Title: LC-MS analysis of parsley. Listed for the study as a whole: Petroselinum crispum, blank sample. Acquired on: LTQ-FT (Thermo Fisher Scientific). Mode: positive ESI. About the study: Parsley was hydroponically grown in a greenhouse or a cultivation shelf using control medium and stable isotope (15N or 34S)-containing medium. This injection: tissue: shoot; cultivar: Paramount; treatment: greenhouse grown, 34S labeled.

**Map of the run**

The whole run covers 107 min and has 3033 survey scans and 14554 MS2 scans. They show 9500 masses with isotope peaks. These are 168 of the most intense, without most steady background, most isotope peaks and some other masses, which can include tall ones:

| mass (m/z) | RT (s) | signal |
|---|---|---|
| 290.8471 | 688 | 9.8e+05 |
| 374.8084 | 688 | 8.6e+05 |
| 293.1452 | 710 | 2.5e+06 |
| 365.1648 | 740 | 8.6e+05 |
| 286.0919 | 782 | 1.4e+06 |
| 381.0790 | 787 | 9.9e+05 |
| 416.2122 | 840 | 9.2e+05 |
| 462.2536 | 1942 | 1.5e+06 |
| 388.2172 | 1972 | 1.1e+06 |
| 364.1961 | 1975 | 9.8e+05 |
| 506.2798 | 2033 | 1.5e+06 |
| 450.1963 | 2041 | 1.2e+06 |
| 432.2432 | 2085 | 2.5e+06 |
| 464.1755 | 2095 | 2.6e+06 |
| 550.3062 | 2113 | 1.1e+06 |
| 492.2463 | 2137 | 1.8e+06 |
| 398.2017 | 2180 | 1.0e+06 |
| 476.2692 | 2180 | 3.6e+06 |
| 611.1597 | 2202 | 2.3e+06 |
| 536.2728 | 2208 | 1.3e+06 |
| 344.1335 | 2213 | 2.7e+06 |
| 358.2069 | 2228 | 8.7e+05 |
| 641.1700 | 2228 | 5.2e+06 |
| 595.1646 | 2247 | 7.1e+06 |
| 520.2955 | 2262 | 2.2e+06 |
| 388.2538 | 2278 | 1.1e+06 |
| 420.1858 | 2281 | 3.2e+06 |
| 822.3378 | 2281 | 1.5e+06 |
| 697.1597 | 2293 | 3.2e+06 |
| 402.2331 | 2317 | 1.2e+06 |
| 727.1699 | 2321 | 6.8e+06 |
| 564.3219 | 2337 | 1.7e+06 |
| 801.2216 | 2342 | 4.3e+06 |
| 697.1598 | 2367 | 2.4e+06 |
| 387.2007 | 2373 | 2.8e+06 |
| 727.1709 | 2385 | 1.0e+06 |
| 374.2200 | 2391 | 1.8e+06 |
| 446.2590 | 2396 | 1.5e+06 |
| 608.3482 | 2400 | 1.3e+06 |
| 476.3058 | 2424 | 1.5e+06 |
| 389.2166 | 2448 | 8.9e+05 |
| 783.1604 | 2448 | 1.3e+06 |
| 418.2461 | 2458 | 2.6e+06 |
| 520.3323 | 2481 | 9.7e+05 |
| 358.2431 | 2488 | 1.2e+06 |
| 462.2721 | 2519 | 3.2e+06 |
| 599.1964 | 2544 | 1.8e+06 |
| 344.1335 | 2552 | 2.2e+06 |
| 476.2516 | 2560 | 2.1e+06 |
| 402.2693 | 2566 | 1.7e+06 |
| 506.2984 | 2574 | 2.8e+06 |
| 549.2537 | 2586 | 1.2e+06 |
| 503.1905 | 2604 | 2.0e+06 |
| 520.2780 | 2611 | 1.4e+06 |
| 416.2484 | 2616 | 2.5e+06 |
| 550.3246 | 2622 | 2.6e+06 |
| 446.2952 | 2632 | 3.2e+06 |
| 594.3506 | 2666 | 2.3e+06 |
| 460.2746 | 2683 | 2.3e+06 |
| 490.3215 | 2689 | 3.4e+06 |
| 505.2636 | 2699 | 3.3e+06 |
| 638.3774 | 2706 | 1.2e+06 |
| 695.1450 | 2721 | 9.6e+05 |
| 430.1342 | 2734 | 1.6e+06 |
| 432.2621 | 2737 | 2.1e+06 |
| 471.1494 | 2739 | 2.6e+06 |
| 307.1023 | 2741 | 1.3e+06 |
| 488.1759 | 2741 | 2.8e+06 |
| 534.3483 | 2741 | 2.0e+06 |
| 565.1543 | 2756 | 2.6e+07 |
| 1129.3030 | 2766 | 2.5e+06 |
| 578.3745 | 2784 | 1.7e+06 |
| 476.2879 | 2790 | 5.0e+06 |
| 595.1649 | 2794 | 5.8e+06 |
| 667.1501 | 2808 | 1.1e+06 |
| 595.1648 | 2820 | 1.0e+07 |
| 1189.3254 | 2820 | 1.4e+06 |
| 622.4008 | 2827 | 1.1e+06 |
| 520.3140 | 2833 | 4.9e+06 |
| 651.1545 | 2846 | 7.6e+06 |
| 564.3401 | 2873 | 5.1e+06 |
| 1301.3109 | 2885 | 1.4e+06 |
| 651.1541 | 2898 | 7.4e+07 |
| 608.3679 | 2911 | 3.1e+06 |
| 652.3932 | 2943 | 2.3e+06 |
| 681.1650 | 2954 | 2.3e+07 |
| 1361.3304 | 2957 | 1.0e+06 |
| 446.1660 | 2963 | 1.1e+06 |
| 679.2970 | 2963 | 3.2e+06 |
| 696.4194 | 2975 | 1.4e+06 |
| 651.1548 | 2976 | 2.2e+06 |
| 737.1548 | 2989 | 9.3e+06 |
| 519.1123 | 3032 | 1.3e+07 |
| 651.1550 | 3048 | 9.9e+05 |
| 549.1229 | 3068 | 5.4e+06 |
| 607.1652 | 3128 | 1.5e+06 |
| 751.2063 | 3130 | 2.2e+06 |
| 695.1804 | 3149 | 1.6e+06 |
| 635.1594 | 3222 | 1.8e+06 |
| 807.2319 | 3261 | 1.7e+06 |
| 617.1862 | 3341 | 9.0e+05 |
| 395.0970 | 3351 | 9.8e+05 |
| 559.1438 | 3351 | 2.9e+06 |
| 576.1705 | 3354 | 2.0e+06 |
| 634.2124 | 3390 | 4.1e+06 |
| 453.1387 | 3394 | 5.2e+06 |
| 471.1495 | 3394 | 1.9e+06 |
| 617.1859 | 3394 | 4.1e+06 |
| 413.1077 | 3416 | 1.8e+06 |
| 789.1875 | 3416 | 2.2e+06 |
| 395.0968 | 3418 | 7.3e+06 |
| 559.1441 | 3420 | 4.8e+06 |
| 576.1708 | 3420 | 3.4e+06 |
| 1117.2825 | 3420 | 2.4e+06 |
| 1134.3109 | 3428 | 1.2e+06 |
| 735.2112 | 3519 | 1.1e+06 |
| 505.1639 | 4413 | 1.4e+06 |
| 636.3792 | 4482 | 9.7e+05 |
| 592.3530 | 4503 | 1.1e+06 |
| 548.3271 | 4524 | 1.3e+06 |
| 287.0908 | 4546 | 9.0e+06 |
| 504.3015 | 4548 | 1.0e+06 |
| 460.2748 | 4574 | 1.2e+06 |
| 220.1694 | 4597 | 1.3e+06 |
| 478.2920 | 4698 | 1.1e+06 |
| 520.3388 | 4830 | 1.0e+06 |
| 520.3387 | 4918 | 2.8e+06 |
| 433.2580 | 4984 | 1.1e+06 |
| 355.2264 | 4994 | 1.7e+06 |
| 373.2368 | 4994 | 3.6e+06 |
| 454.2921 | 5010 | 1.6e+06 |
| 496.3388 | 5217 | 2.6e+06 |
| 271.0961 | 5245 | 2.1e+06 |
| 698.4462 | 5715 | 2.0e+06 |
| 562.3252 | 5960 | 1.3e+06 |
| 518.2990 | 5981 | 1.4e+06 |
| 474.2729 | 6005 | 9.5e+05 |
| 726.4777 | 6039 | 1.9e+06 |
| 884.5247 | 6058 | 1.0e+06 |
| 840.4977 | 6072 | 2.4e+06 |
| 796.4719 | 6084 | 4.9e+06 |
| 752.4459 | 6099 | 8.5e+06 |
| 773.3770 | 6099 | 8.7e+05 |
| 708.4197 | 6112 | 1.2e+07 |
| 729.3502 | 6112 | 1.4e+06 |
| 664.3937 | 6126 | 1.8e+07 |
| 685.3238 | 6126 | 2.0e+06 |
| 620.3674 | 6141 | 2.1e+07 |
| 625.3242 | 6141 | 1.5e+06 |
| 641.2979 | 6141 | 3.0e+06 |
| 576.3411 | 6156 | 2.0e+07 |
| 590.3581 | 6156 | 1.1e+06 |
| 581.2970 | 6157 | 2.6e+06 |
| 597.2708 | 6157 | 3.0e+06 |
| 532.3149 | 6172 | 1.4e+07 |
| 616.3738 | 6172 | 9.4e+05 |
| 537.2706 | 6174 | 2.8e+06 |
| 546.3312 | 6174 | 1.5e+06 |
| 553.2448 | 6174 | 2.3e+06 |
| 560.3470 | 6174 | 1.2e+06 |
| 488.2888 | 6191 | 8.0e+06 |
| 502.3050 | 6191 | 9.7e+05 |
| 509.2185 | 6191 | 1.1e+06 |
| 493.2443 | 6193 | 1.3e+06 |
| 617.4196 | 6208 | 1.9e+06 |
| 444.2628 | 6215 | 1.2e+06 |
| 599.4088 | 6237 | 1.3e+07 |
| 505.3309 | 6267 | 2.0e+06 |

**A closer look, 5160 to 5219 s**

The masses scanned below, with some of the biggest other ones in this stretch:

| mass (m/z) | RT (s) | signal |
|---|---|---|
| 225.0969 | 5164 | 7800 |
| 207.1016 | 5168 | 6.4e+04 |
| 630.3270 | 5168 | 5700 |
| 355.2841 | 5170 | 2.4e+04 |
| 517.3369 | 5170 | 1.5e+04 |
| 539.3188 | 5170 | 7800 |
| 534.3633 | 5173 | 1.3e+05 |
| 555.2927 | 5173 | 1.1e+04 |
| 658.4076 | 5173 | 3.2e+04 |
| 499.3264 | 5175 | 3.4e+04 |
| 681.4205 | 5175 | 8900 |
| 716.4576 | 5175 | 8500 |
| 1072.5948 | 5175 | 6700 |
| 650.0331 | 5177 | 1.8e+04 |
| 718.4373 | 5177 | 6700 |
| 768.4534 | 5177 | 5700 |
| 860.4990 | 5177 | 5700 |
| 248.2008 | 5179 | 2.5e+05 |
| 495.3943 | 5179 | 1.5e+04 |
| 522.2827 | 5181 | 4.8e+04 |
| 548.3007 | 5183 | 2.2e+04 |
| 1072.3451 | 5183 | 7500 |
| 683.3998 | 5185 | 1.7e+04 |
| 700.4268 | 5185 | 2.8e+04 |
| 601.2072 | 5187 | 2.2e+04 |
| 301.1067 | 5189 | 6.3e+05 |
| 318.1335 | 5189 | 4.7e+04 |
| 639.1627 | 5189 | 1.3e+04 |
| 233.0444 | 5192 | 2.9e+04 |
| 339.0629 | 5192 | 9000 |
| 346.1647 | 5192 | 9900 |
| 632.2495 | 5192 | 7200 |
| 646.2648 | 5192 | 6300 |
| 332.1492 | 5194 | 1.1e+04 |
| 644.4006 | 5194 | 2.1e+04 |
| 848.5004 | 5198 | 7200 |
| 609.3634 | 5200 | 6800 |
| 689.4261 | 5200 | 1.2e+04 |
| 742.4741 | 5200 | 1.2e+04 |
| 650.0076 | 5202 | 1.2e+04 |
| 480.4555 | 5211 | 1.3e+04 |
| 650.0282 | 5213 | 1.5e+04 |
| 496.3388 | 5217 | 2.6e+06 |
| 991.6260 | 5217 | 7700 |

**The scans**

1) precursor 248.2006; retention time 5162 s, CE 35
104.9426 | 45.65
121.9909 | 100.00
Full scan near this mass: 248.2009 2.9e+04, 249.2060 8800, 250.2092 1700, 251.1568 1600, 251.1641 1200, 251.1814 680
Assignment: The ion is C16H26NO+. This scan alone may not settle the call. Some main peaks are unassigned, so the spectrum may be mixed.

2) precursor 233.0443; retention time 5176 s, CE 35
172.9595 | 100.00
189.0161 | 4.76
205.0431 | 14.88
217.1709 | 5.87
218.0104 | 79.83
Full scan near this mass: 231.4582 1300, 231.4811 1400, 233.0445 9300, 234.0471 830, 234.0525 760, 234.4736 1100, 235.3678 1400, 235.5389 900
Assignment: The ion is C12H9O5+. This scan alone may not settle the call. Some main peaks are unassigned, so the spectrum may be mixed.

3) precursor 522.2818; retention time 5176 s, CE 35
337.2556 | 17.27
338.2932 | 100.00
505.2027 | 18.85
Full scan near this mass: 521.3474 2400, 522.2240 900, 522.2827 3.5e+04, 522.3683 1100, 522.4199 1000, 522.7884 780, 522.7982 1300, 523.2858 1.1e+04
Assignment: Tentative composition C24H45NO9P+. This scan alone may not settle the call.

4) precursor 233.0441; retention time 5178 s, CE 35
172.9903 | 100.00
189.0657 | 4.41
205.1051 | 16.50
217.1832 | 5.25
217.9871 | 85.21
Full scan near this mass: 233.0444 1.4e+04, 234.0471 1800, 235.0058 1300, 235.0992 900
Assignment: The ion is C12H9O5+. This scan alone may not settle the call. Some main peaks are unassigned, so the spectrum may be mixed.

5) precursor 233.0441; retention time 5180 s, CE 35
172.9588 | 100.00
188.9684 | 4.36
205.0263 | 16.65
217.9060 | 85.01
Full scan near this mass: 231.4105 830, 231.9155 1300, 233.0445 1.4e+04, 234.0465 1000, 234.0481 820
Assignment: Reads as inorganic or metal-containing ion.

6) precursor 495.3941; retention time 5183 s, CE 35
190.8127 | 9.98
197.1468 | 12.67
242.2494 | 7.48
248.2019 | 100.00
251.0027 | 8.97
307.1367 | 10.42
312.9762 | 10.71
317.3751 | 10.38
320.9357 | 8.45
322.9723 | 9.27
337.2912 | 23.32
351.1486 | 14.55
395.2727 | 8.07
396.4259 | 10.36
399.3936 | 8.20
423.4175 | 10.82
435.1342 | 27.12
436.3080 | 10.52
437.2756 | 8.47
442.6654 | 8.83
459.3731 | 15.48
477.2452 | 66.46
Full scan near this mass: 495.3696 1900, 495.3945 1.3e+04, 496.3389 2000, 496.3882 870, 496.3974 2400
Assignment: Tentative composition C32H51N2O2+. Another ion of the same compound would help confirm this. Some main peaks are unassigned, so the spectrum may be mixed.

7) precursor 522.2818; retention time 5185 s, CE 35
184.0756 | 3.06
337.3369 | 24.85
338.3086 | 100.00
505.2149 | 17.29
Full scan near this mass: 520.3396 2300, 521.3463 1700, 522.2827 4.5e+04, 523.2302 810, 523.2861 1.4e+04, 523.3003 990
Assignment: Tentative composition C24H45NO9P+. This scan alone may not settle the call.

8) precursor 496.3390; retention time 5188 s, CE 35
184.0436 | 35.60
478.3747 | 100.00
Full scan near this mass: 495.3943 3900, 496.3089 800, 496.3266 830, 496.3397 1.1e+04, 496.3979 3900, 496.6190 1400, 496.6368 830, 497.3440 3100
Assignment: Tentative composition C24H51NO7P+. Some main peaks are unassigned, so the spectrum may be mixed.

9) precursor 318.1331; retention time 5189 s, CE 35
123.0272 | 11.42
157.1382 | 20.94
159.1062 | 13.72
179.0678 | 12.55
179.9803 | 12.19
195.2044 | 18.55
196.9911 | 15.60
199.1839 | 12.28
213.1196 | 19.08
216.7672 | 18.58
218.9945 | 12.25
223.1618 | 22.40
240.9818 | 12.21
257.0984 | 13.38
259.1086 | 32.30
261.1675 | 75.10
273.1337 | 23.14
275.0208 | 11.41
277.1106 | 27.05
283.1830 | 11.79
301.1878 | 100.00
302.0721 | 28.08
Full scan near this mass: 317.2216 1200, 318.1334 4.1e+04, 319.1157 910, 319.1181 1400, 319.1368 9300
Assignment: Tentative composition C17H20NO5+. This scan alone may not settle the call. Some main peaks are unassigned, so the spectrum may be mixed.

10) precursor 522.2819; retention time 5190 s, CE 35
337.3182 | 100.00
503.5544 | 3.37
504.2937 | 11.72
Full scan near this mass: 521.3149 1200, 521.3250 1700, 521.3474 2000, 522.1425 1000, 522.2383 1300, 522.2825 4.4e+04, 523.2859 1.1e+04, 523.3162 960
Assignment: Tentative composition C24H45NO9P+. This scan alone may not settle the call.

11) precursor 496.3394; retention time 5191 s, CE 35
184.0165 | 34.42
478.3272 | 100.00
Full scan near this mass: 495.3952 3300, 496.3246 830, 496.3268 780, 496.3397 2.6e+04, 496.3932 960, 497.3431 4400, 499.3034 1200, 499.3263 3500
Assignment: Tentative composition C24H51NO7P+. This scan alone may not settle the call.
Peak assignments: 184.0165 = C7H7NO3P+; 478.3272 = C24H49NO6P+ loss of H2O

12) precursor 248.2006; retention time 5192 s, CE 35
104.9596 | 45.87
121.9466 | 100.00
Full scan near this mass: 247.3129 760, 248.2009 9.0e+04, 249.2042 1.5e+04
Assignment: The ion is C16H26NO+. This scan alone may not settle the call. Some main peaks are unassigned, so the spectrum may be mixed.

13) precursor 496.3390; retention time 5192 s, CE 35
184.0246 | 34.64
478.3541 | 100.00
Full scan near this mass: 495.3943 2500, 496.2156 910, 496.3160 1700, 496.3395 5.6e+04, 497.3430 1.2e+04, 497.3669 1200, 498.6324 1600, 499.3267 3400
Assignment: Tentative composition C24H51NO7P+. This scan alone may not settle the call. Some main peaks are unassigned, so the spectrum may be mixed.

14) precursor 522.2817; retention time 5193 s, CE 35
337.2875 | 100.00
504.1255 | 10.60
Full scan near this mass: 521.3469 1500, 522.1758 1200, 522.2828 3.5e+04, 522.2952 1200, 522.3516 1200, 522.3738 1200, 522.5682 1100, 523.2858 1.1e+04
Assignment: Tentative composition C24H45NO9P+. This scan alone may not settle the call.
Peak assignments: 337.2875 = C18H42O3P+ loss of C6H3NO6

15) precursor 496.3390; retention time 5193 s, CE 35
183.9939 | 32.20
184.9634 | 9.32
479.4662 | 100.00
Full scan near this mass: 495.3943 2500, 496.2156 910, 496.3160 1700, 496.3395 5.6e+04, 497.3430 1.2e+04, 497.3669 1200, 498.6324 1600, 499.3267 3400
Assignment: Tentative composition C24H51NO7P+. Some main peaks are unassigned, so the spectrum may be mixed.

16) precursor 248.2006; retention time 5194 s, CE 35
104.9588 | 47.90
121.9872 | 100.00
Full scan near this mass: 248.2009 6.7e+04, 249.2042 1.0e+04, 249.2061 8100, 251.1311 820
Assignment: The ion is C16H26NO+. This scan alone may not settle the call. Some main peaks are unassigned, so the spectrum may be mixed.

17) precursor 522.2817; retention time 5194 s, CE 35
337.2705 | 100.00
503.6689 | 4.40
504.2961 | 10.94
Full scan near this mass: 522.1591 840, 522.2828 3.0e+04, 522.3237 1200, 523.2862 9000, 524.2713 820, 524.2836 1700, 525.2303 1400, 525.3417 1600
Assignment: Tentative composition C24H45NO9P+. This scan alone may not settle the call.

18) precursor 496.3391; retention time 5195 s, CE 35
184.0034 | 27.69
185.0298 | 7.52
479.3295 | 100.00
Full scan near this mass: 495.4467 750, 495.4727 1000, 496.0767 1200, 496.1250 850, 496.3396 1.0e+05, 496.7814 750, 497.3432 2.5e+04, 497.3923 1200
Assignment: Tentative composition C24H51NO7P+. Some main peaks are unassigned, so the spectrum may be mixed.

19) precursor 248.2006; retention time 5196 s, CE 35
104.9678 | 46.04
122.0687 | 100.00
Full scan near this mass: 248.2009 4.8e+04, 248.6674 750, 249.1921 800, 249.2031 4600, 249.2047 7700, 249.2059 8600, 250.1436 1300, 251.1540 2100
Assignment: The ion is C16H26NO+. This scan alone may not settle the call. Some main peaks are unassigned, so the spectrum may be mixed.

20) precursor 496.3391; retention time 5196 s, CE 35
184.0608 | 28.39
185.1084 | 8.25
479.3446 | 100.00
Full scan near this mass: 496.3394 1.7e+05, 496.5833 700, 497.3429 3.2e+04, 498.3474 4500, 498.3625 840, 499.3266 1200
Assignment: Tentative composition C24H51NO7P+. This scan alone may not settle the call. Some main peaks are unassigned, so the spectrum may be mixed.

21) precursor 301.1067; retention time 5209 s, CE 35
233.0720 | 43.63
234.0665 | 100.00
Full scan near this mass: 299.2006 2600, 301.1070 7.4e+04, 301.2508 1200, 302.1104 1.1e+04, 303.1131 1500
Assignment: Tentative composition C17H17O5+. Another ion of the same compound would help confirm this.
Peak assignments: 234.0665 = C16H10O2+•

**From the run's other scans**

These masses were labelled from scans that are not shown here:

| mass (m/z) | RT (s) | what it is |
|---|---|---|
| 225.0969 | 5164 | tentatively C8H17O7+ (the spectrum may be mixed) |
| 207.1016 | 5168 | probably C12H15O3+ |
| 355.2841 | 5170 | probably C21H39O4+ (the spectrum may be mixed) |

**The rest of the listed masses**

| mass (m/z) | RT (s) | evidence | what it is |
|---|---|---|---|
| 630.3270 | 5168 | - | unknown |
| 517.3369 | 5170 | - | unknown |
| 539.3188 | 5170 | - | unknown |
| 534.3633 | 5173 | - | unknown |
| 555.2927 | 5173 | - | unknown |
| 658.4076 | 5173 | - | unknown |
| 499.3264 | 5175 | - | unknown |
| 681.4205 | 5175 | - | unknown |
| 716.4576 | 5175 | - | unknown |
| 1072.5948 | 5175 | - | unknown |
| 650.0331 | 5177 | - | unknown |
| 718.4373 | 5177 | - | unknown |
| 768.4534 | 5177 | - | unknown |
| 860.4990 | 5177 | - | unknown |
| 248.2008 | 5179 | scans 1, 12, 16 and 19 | probably C16H26NO+ (the spectrum may be mixed) |
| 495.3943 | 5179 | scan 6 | tentatively C32H51N2O2+ (the spectrum may be mixed) |
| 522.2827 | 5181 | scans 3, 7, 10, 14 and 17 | tentatively C24H45NO9P+ |
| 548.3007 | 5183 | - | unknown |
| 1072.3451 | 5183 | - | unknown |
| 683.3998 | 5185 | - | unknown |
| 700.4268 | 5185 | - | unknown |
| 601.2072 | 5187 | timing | probably [2M+H]+ of the molecule that gives 301.1067 (tentatively C17H16O5) |
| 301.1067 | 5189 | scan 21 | tentatively C17H17O5+, which with 339.0629, 601.2072 and 639.1627 fits [M+H]+ of C17H16O5 |
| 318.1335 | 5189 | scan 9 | tentatively C17H20NO5+ (the spectrum may be mixed) |
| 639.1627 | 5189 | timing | probably [2M+K]+ of the molecule that gives 301.1067 (tentatively C17H16O5) |
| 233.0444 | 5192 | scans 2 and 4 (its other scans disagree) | probably C12H9O5+ (the spectrum may be mixed) |
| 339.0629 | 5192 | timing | probably [M+K]+ of the molecule that gives 301.1067 (tentatively C17H16O5) |
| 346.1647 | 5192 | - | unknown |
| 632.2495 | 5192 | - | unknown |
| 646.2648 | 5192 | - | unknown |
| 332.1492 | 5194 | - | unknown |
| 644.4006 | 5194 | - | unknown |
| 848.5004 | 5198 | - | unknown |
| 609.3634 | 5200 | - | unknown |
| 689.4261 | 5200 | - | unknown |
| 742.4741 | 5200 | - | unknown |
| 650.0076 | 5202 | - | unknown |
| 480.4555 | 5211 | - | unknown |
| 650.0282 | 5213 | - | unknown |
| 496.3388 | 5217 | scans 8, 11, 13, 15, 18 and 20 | tentatively C24H51NO7P+ (the spectrum may be mixed) |
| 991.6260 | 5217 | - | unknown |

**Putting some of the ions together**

- At 5189 s, 4 masses probably come from one molecule, C17H16O5: 301.1067 [M+H]+, 339.0629 [M+K]+, 601.2072 [2M+H]+ and 639.1627 [2M+K]+.